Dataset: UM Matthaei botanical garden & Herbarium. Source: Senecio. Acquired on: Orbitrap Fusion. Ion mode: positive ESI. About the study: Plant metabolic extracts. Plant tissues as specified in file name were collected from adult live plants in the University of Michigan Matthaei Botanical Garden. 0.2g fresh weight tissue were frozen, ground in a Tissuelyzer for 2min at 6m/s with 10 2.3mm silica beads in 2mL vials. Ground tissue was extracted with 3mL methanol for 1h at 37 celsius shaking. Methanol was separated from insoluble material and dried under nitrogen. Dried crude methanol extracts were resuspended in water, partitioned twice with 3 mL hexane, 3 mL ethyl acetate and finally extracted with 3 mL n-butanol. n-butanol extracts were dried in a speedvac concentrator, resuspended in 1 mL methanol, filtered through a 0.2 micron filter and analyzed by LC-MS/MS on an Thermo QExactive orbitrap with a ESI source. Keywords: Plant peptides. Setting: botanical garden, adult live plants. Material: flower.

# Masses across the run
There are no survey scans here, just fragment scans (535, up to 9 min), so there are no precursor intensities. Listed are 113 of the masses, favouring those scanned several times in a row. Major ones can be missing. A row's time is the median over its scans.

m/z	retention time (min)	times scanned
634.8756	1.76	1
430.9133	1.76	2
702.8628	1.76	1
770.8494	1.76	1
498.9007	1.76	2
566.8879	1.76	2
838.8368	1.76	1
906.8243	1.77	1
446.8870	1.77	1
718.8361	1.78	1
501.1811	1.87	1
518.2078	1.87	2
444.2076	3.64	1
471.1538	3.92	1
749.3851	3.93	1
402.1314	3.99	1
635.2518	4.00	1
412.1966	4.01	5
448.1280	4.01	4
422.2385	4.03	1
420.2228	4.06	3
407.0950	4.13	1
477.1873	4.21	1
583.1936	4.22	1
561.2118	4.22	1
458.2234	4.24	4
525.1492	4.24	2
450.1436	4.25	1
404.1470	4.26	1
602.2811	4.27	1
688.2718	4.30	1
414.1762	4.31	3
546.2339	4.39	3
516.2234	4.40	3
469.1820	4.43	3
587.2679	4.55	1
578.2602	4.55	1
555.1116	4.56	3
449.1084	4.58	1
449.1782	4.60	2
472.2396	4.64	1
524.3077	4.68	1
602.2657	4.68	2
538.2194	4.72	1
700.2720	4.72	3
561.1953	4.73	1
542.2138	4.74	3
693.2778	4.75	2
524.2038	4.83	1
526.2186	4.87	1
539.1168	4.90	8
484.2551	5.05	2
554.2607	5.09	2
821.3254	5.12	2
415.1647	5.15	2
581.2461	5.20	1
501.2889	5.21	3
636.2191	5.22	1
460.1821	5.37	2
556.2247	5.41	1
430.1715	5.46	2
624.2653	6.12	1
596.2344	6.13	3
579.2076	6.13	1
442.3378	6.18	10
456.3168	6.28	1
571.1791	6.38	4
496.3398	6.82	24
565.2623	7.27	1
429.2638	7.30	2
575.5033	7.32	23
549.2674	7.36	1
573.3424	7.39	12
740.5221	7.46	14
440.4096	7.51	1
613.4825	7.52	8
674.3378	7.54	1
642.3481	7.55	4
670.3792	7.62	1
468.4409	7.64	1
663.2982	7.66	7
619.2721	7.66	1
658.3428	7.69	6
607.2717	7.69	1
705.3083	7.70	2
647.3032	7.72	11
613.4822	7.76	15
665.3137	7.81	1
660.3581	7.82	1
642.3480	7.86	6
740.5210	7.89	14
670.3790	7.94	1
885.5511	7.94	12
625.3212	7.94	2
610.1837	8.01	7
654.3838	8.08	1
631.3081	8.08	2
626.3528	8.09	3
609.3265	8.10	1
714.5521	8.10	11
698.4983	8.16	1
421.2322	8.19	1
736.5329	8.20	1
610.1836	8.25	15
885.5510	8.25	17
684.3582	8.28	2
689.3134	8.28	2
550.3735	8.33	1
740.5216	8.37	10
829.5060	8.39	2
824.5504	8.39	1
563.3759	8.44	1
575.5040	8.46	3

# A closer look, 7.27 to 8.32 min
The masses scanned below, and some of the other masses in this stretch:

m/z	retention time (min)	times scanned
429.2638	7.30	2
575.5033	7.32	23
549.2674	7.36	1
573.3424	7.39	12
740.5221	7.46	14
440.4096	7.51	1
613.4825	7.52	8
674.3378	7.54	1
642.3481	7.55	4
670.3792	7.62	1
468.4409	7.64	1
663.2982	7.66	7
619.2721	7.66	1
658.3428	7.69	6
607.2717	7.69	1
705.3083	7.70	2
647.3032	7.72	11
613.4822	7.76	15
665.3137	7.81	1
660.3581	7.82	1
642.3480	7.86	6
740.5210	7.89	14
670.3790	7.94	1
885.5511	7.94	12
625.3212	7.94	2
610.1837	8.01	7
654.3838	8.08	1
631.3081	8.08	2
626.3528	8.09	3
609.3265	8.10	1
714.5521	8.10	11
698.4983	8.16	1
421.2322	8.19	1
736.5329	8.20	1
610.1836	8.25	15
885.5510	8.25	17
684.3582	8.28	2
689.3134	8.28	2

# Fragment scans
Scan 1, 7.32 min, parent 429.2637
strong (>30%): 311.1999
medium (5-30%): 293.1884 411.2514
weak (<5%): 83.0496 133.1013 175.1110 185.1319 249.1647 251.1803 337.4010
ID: Composition C26H37O5+; not identified further. Class: Steroids and steroid derivatives.
Peaks:
  251.1803: C19H23+
  311.1999: C21H27O2+
  411.2514: C26H35O4+ (loss of H2O)

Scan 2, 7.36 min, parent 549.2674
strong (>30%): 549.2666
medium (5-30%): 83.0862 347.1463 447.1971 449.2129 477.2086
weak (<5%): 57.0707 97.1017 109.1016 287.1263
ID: Tentative composition C27H42NaO10+.
Peaks:
  57.0707: C4H9+
  83.0862: C6H11+
  97.1017: C7H13+
  109.1016: C8H13+
  287.1263: C15H20NaO4+
  347.1463: C17H24NaO6+
  447.1971: C22H32NaO8+
  449.2129: C22H34NaO8+
  477.2086: C23H34NaO9+ (loss of C4H8O)
  549.2666: C27H42NaO10+ (precursor)

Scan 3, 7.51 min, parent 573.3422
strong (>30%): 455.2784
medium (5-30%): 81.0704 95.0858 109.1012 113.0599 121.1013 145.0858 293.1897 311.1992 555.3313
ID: Composition C33H49O8+; not identified further. Class: Steroids and steroid derivatives.
Peaks:
  81.0704: C6H9+
  95.0858: C7H11+
  109.1012: C8H13+
  113.0599: C6H9O2+
  121.1013: C9H13+
  145.0858: C7H13O3+
  293.1897: C21H25O+
  455.2784: C28H39O5+
  555.3313: C33H47O7+ (loss of H2O)

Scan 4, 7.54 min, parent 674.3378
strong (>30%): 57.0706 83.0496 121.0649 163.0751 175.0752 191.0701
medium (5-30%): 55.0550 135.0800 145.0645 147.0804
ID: Tentative composition C32H52NO14+.
Peaks:
  55.0550: C4H7+
  57.0706: C4H9+
  83.0496: C5H7O+
  121.0649: C8H9O+
  135.0800: C9H11O+
  145.0645: C10H9O+
  147.0804: C10H11O+
  163.0751: C10H11O2+
  175.0752: C11H11O2+
  191.0701: C11H11O3+

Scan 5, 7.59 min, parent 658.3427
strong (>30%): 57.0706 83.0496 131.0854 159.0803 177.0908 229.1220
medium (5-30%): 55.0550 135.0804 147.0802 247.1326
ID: C32H52NO13+; most likely C32H48O13 as [M+NH4]+. No structure assigned.
Peaks:
  55.0550: C4H7+
  57.0706: C4H9+
  83.0496: C5H7O+
  131.0854: C10H11+
  135.0804: C9H11O+
  147.0802: C10H11O+
  159.0803: C11H11O+
  177.0908: C11H13O2+
  229.1220: C15H17O2+
  247.1326: C15H19O3+

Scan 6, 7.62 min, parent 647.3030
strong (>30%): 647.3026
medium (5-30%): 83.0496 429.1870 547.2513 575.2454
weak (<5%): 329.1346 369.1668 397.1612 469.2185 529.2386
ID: C32H48NaO12+; most likely C32H48O12 as [M+Na]+. No structure assigned.
Peaks:
  83.0496: C5H7O+
  369.1668: C20H26NaO5+
  397.1612: C21H26NaO6+
  429.1870: C22H30NaO7+
  469.2185: C25H34NaO7+
  529.2386: C27H38NaO9+
  547.2513: C27H40NaO10+
  575.2454: C28H40NaO11+ (loss of C4H8O)
  647.3026: C32H48NaO12+ (precursor)

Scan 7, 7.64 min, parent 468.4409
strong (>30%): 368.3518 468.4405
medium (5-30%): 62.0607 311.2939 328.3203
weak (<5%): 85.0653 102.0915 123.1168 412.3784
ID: Likely CCCCCCCCCCCCCCCCCC(=O)OCCN1C(C)(C)CC(O)CC1(C)C or a close isomer (C29H57NO3, [M+H]+). Class: Fatty Acyls.
Peaks:
  62.0607: C2H8NO+
  102.0915: C5H12NO+
  311.2939: C20H39O2+
  328.3203: C20H42NO2+
  368.3518: C23H46NO2+
  468.4405: C29H58NO3+ (precursor)

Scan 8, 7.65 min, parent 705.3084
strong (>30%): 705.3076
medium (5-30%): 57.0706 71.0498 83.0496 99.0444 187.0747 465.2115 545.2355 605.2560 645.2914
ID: Tentative composition C34H50NaO14+.
Peaks:
  57.0706: C4H9+
  71.0498: C4H7O+
  83.0496: C5H7O+
  99.0444: C5H7O2+
  187.0747: C12H11O2+
  545.2355: C27H38NaO10+
  605.2560: C29H42NaO12+
  705.3076: C34H50NaO14+ (precursor)

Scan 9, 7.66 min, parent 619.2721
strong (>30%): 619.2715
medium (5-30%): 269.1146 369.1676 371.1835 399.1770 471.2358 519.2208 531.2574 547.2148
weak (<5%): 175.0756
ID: Tentative composition C30H44NaO12+.
Peaks:
  175.0756: C11H11O2+
  269.1146: C15H18NaO3+
  369.1676: C20H26NaO5+
  371.1835: C20H28NaO5+
  399.1770: C21H28NaO6+
  547.2148: C26H36NaO11+ (loss of C4H8O)
  619.2715: C30H44NaO12+ (precursor)

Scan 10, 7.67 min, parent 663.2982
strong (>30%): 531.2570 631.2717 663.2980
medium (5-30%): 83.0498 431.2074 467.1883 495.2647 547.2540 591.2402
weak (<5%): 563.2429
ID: Comes out with scan 5, and together they fit one molecule, C32H48O13, as [M+NH4]+ there and [M+Na]+ here. So this ion is probably C32H48NaO13+.
Peaks:
  83.0498: C5H7O+
  431.2074: C24H31O7+
  467.1883: C21H32NaO10+
  531.2570: C27H40NaO9+
  591.2402: C28H40NaO12+ (loss of C4H8O)
  631.2717: C31H44NaO12+ (loss of CH4O)
  663.2980: C32H48NaO13+ (precursor)

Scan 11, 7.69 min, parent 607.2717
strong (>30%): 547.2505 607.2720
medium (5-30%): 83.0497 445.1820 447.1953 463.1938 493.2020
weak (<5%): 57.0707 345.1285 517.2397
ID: Tentative composition C29H44NaO12+.
Peaks:
  57.0707: C4H9+
  83.0497: C5H7O+
  445.1820: C22H30NaO8+
  463.1938: C22H32NaO9+
  517.2397: C26H38NaO9+ (loss of C3H6O3)
  547.2505: C27H40NaO10+ (loss of C2H4O2)
  607.2720: C29H44NaO12+ (precursor)

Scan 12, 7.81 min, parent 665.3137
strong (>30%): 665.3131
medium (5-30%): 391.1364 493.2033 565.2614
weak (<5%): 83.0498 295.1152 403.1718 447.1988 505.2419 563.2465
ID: Tentative composition C32H50NaO13+.
Peaks:
  83.0498: C5H7O+
  295.1152: C13H20NaO6+
  391.1364: C18H24NaO8+
  403.1718: C20H28NaO7+
  447.1988: C22H32NaO8+
  493.2033: C23H34NaO10+
  565.2614: C27H42NaO11+
  665.3131: C32H50NaO13+ (precursor)

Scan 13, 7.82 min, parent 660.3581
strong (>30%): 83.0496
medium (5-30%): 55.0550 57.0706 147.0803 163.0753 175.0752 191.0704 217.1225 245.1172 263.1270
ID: Tentative composition C32H54NO13+.
Peaks:
  55.0550: C4H7+
  57.0706: C4H9+
  83.0496: C5H7O+
  147.0803: C10H11O+
  163.0753: C10H11O2+
  175.0752: C11H11O2+
  191.0704: C11H11O3+
  217.1225: C14H17O2+
  245.1172: C15H17O3+
  263.1270: C15H19O4+

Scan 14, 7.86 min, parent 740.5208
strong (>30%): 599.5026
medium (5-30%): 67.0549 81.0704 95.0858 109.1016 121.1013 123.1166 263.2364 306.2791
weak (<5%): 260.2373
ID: [M+H]+ of PE 36:4, C41H74NO8P (rule-based lipid annotation).
Peaks:
  67.0549: C5H7+
  81.0704: C6H9+
  95.0858: C7H11+
  109.1016: C8H13+
  121.1013: C9H13+
  123.1166: C9H15+
  260.2373: C18H30N+
  263.2364: C18H31O+
  306.2791: C20H36NO+
  599.5026: C39H67O4+

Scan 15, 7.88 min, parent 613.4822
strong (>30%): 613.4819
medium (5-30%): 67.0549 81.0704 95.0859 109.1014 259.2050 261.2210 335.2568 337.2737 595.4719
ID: C39H65O5+; most likely C39H64O5 as [M+H]+. No structure assigned.
Peaks:
  67.0549: C5H7+
  81.0704: C6H9+
  95.0859: C7H11+
  109.1014: C8H13+
  259.2050: C18H27O+
  261.2210: C18H29O+
  335.2568: C21H35O3+
  337.2737: C21H37O3+
  595.4719: C39H63O4+ (loss of H2O)
  613.4819: C39H65O5+ (precursor)

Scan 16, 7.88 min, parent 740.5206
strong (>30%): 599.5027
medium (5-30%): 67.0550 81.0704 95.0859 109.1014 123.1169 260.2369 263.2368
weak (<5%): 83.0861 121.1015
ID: Level 3: PE 36:4 | C41H74NO8P | [M+H]+.
Peaks:
  67.0550: C5H7+
  81.0704: C6H9+
  83.0861: C6H11+
  95.0859: C7H11+
  109.1014: C8H13+
  121.1015: C9H13+
  123.1169: C9H15+
  260.2369: C18H30N+
  263.2368: C18H31O+
  599.5027: C39H67O4+

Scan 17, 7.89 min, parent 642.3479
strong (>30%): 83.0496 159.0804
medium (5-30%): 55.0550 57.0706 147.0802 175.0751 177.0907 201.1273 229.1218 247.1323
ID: C32H52NO12+; most likely C32H48O12 as [M+NH4]+. No structure assigned.
Peaks:
  55.0550: C4H7+
  57.0706: C4H9+
  83.0496: C5H7O+
  147.0802: C10H11O+
  159.0804: C11H11O+
  175.0751: C11H11O2+
  177.0907: C11H13O2+
  201.1273: C14H17O+
  229.1218: C15H17O2+
  247.1323: C15H19O3+

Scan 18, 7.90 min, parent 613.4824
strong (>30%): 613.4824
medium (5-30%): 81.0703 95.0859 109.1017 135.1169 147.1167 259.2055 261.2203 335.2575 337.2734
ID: C39H65O5+; most likely C39H64O5 as [M+H]+. No structure assigned. Class: Glycerolipids.
Peaks:
  81.0703: C6H9+
  95.0859: C7H11+
  109.1017: C8H13+
  135.1169: C10H15+
  147.1167: C11H15+
  259.2055: C18H27O+
  261.2203: C18H29O+
  335.2575: C21H35O3+
  337.2734: C21H37O3+
  613.4824: C39H65O5+ (precursor)

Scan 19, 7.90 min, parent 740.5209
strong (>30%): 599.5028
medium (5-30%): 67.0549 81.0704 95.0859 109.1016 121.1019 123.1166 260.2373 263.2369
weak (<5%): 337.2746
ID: phosphatidylethanolamine; PE 36:4; C41H74NO8P; [M+H]+. Only the total of carbons and double bonds is known.
Peaks:
  67.0549: C5H7+
  81.0704: C6H9+
  95.0859: C7H11+
  109.1016: C8H13+
  121.1019: C9H13+
  123.1166: C9H15+
  260.2373: C18H30N+
  263.2369: C18H31O+
  337.2746: C21H37O3+
  599.5028: C39H67O4+

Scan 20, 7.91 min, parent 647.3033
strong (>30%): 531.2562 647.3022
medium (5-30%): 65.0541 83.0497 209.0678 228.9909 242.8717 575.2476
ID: Composition C32H48NaO12+; not identified further.
Peaks:
  83.0497: C5H7O+
  531.2562: C27H40NaO9+
  647.3022: C32H48NaO12+ (precursor)

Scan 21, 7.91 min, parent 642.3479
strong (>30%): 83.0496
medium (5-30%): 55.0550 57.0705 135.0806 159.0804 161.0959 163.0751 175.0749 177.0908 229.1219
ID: C32H52NO12+; most likely C32H48O12 as [M+NH4]+. No structure assigned.
Peaks:
  55.0550: C4H7+
  57.0705: C4H9+
  83.0496: C5H7O+
  135.0806: C9H11O+
  159.0804: C11H11O+
  161.0959: C11H13O+
  163.0751: C10H11O2+
  175.0749: C11H11O2+
  177.0908: C11H13O2+
  229.1219: C15H17O2+

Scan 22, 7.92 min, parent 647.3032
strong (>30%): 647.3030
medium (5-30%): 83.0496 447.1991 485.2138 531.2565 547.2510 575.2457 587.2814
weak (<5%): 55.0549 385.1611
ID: C32H48NaO12+; most likely C32H48O12 as [M+Na]+. No structure assigned.
Peaks:
  55.0549: C4H7+
  83.0496: C5H7O+
  385.1611: C20H26NaO6+
  447.1991: C22H32NaO8+
  485.2138: C25H34NaO8+
  531.2565: C27H40NaO9+
  547.2510: C27H40NaO10+
  575.2457: C28H40NaO11+ (loss of C4H8O)
  587.2814: C30H44NaO10+ (loss of C2H4O2)
  647.3030: C32H48NaO12+ (precursor)

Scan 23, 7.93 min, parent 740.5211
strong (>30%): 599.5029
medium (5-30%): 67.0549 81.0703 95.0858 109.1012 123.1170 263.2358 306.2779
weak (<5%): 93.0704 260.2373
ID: phosphatidylethanolamine; PE 36:4; C41H74NO8P; [M+H]+.
Peaks:
  67.0549: C5H7+
  81.0703: C6H9+
  93.0704: C7H9+
  95.0858: C7H11+
  109.1012: C8H13+
  123.1170: C9H15+
  260.2373: C18H30N+
  263.2358: C18H31O+
  306.2779: C20H36NO+
  599.5029: C39H67O4+

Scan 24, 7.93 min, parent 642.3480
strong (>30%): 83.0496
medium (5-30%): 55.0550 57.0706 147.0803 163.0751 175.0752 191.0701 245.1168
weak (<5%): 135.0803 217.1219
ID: C32H52NO12+; most likely C32H48O12 as [M+NH4]+. No structure assigned.
Peaks:
  55.0550: C4H7+
  57.0706: C4H9+
  83.0496: C5H7O+
  135.0803: C9H11O+
  147.0803: C10H11O+
  163.0751: C10H11O2+
  175.0752: C11H11O2+
  191.0701: C11H11O3+
  217.1219: C14H17O2+
  245.1168: C15H17O3+

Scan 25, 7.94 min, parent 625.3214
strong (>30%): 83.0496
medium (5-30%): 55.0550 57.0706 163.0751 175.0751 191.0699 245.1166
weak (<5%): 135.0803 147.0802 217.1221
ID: Composition C32H49O12+; not identified further.
Peaks:
  55.0550: C4H7+
  57.0706: C4H9+
  83.0496: C5H7O+
  147.0802: C10H11O+
  163.0751: C10H11O2+
  175.0751: C11H11O2+
  191.0699: C11H11O3+
  245.1166: C15H17O3+

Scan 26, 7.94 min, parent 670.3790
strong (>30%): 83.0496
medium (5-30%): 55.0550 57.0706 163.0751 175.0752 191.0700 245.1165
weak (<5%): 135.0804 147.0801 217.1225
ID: Tentative composition C34H56NO12+.
Peaks:
  55.0550: C4H7+
  57.0706: C4H9+
  83.0496: C5H7O+
  135.0804: C9H11O+
  147.0801: C10H11O+
  163.0751: C10H11O2+
  175.0752: C11H11O2+
  191.0700: C11H11O3+
  217.1225: C14H17O2+
  245.1165: C15H17O3+
Structure candidates for C34H52O12 [M+NH4]+, most likely first:
  CC=C(C)C(=O)OC1C(C)=C2C(C1OC(=O)CCCCC)C(C)(OC(C)=O)CC(OC(=O)CCC)C1(O)C2OC(OCC)C1(C)O (0.13)
  something else (0.87)

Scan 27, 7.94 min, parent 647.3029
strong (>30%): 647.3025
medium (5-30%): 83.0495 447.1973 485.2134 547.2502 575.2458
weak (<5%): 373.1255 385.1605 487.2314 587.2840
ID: C32H48NaO12+; most likely C32H48O12 as [M+Na]+. No structure assigned.
Peaks:
  83.0495: C5H7O+
  373.1255: C18H22NaO7+
  447.1973: C22H32NaO8+
  485.2134: C25H34NaO8+
  547.2502: C27H40NaO10+
  575.2458: C28H40NaO11+ (loss of C4H8O)
  587.2840: C30H44NaO10+ (loss of C2H4O2)
  647.3025: C32H48NaO12+ (precursor)

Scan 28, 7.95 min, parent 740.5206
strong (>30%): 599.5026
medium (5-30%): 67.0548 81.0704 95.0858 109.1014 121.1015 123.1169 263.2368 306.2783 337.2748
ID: Level 3: PE 36:4 | C41H74NO8P | [M+H]+.
Peaks:
  67.0548: C5H7+
  81.0704: C6H9+
  95.0858: C7H11+
  109.1014: C8H13+
  121.1015: C9H13+
  123.1169: C9H15+
  263.2368: C18H31O+
  306.2783: C20H36NO+
  337.2748: C21H37O3+
  599.5026: C39H67O4+

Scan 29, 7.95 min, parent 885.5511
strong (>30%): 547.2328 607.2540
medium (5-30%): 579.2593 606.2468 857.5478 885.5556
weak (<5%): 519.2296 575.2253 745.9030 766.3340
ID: [M+H]+ of C55H72N4O6; a weak lead is Pheophytin-b, C=Cc1c(C)c2cc3nc(c4c5[nH]c(cc6nc(cc1[nH]2)C(C=O)=C6CC)c(C)c5C(=O)C4C(=O)OC)C(CCC(=O)OCC=C(C)CCCC(C)CCCC(C)CCCC(C)C)C3C or something close to it.
Peaks:
  547.2328: C33H31N4O4+
  579.2593: C34H35N4O5+
  606.2468: C35H34N4O6+•
  607.2540: C35H35N4O6+
  885.5556: C55H73N4O6+ (precursor)

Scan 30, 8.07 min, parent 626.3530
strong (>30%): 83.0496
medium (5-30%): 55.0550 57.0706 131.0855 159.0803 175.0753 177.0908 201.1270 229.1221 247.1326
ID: C32H52NO11+; most likely C32H48O11 as [M+NH4]+. No structure assigned. Class: Prenol lipids.
Peaks:
  55.0550: C4H7+
  57.0706: C4H9+
  83.0496: C5H7O+
  131.0855: C10H11+
  159.0803: C11H11O+
  175.0753: C11H11O2+
  177.0908: C11H13O2+
  201.1270: C14H17O+
  229.1221: C15H17O2+
  247.1326: C15H19O3+
Structure candidates for C32H48O11 [M+NH4]+, most likely first:
  C=C(C)C1CC(OC(C)=O)C(C)(O)C(OC(=O)C(C)=CC)C(O)C2OC2(C)C(OC(=O)C(C)=CC)C1OC(=O)C(C)CC (0.07)
  C=C(C)C1CC(O)C(C)(O)C(OC(=O)C(C)=CC)C(OC(C)=O)C2OC2(C)C(OC(=O)C(C)=CC)C1OC(=O)C(C)CC (0.06)
  C=C(C(CC(O)C(C)(C)O)OC(=O)C(C)=CC)C1C(OC(C)=O)C(OC(=O)C(C)CC)C2(C)OC2C1OC(=O)C(C)=CC (in silico) (0.04)
  something else (0.83)

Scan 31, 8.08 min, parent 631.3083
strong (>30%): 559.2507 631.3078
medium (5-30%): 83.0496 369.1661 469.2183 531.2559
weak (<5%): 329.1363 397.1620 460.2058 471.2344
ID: Appears at about the same time as scan 30, and together they fit one molecule, C32H48O11, as [M+NH4]+ there and [M+Na]+ here. So this ion is probably C32H48NaO11+.
Peaks:
  83.0496: C5H7O+
  329.1363: C17H22NaO5+
  369.1661: C20H26NaO5+
  397.1620: C21H26NaO6+
  460.2058: C23H33NaO8+•
  469.2183: C25H34NaO7+
  471.2344: C25H36NaO7+
  531.2559: C27H40NaO9+
  559.2507: C28H40NaO10+ (loss of C4H8O)
  631.3078: C32H48NaO11+ (precursor)

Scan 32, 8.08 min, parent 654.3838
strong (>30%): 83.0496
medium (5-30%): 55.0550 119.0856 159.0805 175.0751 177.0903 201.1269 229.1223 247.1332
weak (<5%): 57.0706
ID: Ranked ion formulas (unconfirmed): C34H56NO11+ 0.54. Top candidate: [M+NH4]+ of C34H52O11. Under C34H56NO11+: peaks explained: 247.1332 C15H19O3+, 229.1223 C15H17O2+, 201.1269 C14H17O+, 177.0903 C11H13O2+, 175.0751 C11H11O2+, 159.0805 C11H11O+, 119.0856 C9H11+, 83.0496 C5H7O+, 57.0706 C4H9+, 55.0550 C4H7+.

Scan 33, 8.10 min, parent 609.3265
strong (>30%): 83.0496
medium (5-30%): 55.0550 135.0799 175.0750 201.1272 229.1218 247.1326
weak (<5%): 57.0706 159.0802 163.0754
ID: Comes out with scan 30, and the two masses fit one molecule, C32H48O11, as [M+NH4]+ there and [M+H]+ here. So this ion is probably C32H49O11+.
Peaks:
  55.0550: C4H7+
  57.0706: C4H9+
  83.0496: C5H7O+
  135.0799: C9H11O+
  159.0802: C11H11O+
  163.0754: C10H11O2+
  175.0750: C11H11O2+
  201.1272: C14H17O+
  229.1218: C15H17O2+
  247.1326: C15H19O3+

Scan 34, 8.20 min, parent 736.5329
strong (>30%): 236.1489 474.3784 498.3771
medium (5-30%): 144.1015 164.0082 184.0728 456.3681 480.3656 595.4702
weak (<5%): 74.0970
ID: Tentatively the lipid HexCer 34:2;O3 (C40H75NO9, [M+Na]+). Another ion of the same compound would help confirm this.
Peaks:
  74.0970: C4H12N+
  144.1015: C7H14NO2+
  236.1489: C10H22NO5+
  474.3784: C26H52NO6+
  480.3656: C26H51NNaO5+

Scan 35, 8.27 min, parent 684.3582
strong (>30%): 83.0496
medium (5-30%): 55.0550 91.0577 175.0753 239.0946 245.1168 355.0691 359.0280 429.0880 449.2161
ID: C34H54NO13+; most likely C34H50O13 as [M+NH4]+. No structure assigned.
Peaks:
  55.0550: C4H7+
  83.0496: C5H7O+
  175.0753: C11H11O2+
  245.1168: C15H17O3+
  359.0280: C16H9NO9+•
  449.2161: C24H33O8+

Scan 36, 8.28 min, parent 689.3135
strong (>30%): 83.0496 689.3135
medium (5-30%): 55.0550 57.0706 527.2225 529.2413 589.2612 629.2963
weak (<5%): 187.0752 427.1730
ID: Elutes with scan 35, and together they fit one molecule, C34H50O13, as [M+NH4]+ there and [M+Na]+ here. So this ion is probably C34H50NaO13+.
Peaks:
  55.0550: C4H7+
  57.0706: C4H9+
  83.0496: C5H7O+
  187.0752: C12H11O2+
  427.1730: C22H28NaO7+
  589.2612: C29H42NaO11+
  689.3135: C34H50NaO13+ (precursor)

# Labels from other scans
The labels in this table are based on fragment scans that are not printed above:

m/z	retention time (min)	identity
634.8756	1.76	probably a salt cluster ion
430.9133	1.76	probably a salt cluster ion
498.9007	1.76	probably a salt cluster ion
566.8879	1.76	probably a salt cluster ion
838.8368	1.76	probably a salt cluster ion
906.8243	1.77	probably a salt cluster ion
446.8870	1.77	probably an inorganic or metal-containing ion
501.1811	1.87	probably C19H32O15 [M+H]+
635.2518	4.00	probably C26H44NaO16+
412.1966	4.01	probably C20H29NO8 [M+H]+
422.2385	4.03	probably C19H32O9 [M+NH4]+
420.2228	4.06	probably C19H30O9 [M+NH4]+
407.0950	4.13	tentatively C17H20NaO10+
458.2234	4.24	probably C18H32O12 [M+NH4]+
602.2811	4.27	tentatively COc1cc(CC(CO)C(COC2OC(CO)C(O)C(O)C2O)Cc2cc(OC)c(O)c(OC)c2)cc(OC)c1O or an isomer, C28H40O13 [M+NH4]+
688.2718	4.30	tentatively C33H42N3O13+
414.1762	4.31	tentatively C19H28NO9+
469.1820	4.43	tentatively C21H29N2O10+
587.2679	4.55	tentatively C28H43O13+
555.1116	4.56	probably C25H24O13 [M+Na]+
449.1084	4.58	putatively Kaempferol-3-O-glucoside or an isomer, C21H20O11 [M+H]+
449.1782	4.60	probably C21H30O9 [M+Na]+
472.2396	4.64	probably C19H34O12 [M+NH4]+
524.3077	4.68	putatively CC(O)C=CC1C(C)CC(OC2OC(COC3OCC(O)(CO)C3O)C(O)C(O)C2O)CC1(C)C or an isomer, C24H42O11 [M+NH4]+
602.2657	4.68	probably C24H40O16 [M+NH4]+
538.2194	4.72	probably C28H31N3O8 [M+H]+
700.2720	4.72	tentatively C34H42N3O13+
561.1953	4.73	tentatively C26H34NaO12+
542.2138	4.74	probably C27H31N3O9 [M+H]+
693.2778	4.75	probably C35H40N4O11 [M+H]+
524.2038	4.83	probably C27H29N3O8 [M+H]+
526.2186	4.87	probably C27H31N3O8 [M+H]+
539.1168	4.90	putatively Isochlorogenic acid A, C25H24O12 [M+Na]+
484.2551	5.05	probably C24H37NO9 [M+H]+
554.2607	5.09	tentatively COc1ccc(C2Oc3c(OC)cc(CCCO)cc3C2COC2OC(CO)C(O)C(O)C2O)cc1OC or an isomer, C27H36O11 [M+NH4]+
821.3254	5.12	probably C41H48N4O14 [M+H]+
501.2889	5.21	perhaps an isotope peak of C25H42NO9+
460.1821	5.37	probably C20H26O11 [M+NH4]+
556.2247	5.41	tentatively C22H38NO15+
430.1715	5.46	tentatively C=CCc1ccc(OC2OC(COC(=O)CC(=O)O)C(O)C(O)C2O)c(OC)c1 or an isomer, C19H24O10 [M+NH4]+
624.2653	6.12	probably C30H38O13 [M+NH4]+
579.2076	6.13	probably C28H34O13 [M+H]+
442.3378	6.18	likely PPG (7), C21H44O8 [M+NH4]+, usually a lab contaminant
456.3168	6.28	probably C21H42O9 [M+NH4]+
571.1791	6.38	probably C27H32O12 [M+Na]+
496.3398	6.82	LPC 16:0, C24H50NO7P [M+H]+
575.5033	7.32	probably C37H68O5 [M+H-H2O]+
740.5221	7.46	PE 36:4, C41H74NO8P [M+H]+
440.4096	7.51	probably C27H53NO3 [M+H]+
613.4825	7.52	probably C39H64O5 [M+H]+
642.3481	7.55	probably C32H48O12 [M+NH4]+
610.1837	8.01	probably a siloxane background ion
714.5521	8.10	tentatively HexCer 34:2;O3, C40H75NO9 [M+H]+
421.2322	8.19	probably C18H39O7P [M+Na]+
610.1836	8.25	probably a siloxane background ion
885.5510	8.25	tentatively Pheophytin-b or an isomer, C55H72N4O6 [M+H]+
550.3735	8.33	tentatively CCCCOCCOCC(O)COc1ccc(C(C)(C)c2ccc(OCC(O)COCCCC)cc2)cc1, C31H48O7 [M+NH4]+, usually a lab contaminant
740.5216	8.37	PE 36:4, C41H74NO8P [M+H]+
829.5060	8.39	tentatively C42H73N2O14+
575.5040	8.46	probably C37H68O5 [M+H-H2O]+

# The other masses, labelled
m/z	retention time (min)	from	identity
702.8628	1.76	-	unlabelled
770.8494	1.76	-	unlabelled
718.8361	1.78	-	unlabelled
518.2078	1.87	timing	probably [M+NH4]+ of the molecule that gives 501.1811 (C19H32O15)
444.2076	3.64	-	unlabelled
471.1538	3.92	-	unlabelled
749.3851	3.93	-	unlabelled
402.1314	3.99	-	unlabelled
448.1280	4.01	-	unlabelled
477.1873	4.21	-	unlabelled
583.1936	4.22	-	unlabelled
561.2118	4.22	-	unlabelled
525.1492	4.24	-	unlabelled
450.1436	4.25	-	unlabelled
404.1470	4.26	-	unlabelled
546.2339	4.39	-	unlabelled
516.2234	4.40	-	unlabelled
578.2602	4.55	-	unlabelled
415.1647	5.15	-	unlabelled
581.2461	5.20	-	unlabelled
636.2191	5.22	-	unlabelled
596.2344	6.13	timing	probably [M+NH4]+ of the molecule that gives 579.2076 (C28H34O13)
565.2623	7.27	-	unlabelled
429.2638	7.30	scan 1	C26H37O5+
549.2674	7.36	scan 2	tentatively C27H42NaO10+
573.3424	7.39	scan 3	C33H49O8+
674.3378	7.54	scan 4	tentatively C32H52NO14+
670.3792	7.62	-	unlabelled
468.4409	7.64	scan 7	likely CCCCCCCCCCCCCCCCCC(=O)OCCN1C(C)(C)CC(O)CC1(C)C or an isomer, C29H57NO3 [M+H]+, usually a lab contaminant
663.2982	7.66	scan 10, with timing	probably [M+Na]+ of the molecule that gives 658.3428 (C32H48O13)
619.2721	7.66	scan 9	tentatively C30H44NaO12+
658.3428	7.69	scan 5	probably C32H48O13 [M+NH4]+
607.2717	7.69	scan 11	tentatively C29H44NaO12+
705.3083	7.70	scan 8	tentatively C34H50NaO14+
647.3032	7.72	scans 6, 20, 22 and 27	probably C32H48O12 [M+Na]+
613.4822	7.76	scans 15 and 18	probably C39H64O5 [M+H]+
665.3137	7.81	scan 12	tentatively C32H50NaO13+
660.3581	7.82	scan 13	tentatively C32H54NO13+
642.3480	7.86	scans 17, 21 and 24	probably C32H48O12 [M+NH4]+
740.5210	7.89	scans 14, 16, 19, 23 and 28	PE 36:4, C41H74NO8P [M+H]+
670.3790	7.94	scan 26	tentatively C34H56NO12+
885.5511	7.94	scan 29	tentatively Pheophytin-b or an isomer, C55H72N4O6 [M+H]+
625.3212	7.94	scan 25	C32H49O12+
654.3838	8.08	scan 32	unlabelled
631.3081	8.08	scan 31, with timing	probably [M+Na]+ of the molecule that gives 626.3528 (C32H48O11)
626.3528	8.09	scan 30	probably C32H48O11 [M+NH4]+
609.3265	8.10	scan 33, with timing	probably [M+H]+ of the molecule that gives 626.3528 (C32H48O11)
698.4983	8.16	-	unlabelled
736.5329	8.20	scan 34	tentatively HexCer 34:2;O3, C40H75NO9 [M+Na]+
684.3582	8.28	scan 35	probably C34H50O13 [M+NH4]+
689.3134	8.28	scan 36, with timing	probably [M+Na]+ of the molecule that gives 684.3582 (C34H50O13)
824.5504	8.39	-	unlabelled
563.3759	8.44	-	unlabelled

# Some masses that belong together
- At 1.87 min, 2 masses probably come from one molecule, C19H32O15: 501.1811 [M+H]+ and 518.2078 [M+NH4]+.
- At 6.13 min, 2 masses probably come from one molecule, C28H34O13: 579.2076 [M+H]+ and 596.2344 [M+NH4]+.
- At 7.69 min, 2 masses probably come from one molecule, C32H48O13: 658.3428 [M+NH4]+ and 663.2982 [M+Na]+.
- At 8.09 min, 3 masses probably come from one molecule, C32H48O11: 626.3528 [M+NH4]+, 609.3265 [M+H]+ and 631.3081 [M+Na]+.
- At 8.28 min, 2 masses probably come from one molecule, C34H50O13: 684.3582 [M+NH4]+ and 689.3134 [M+Na]+.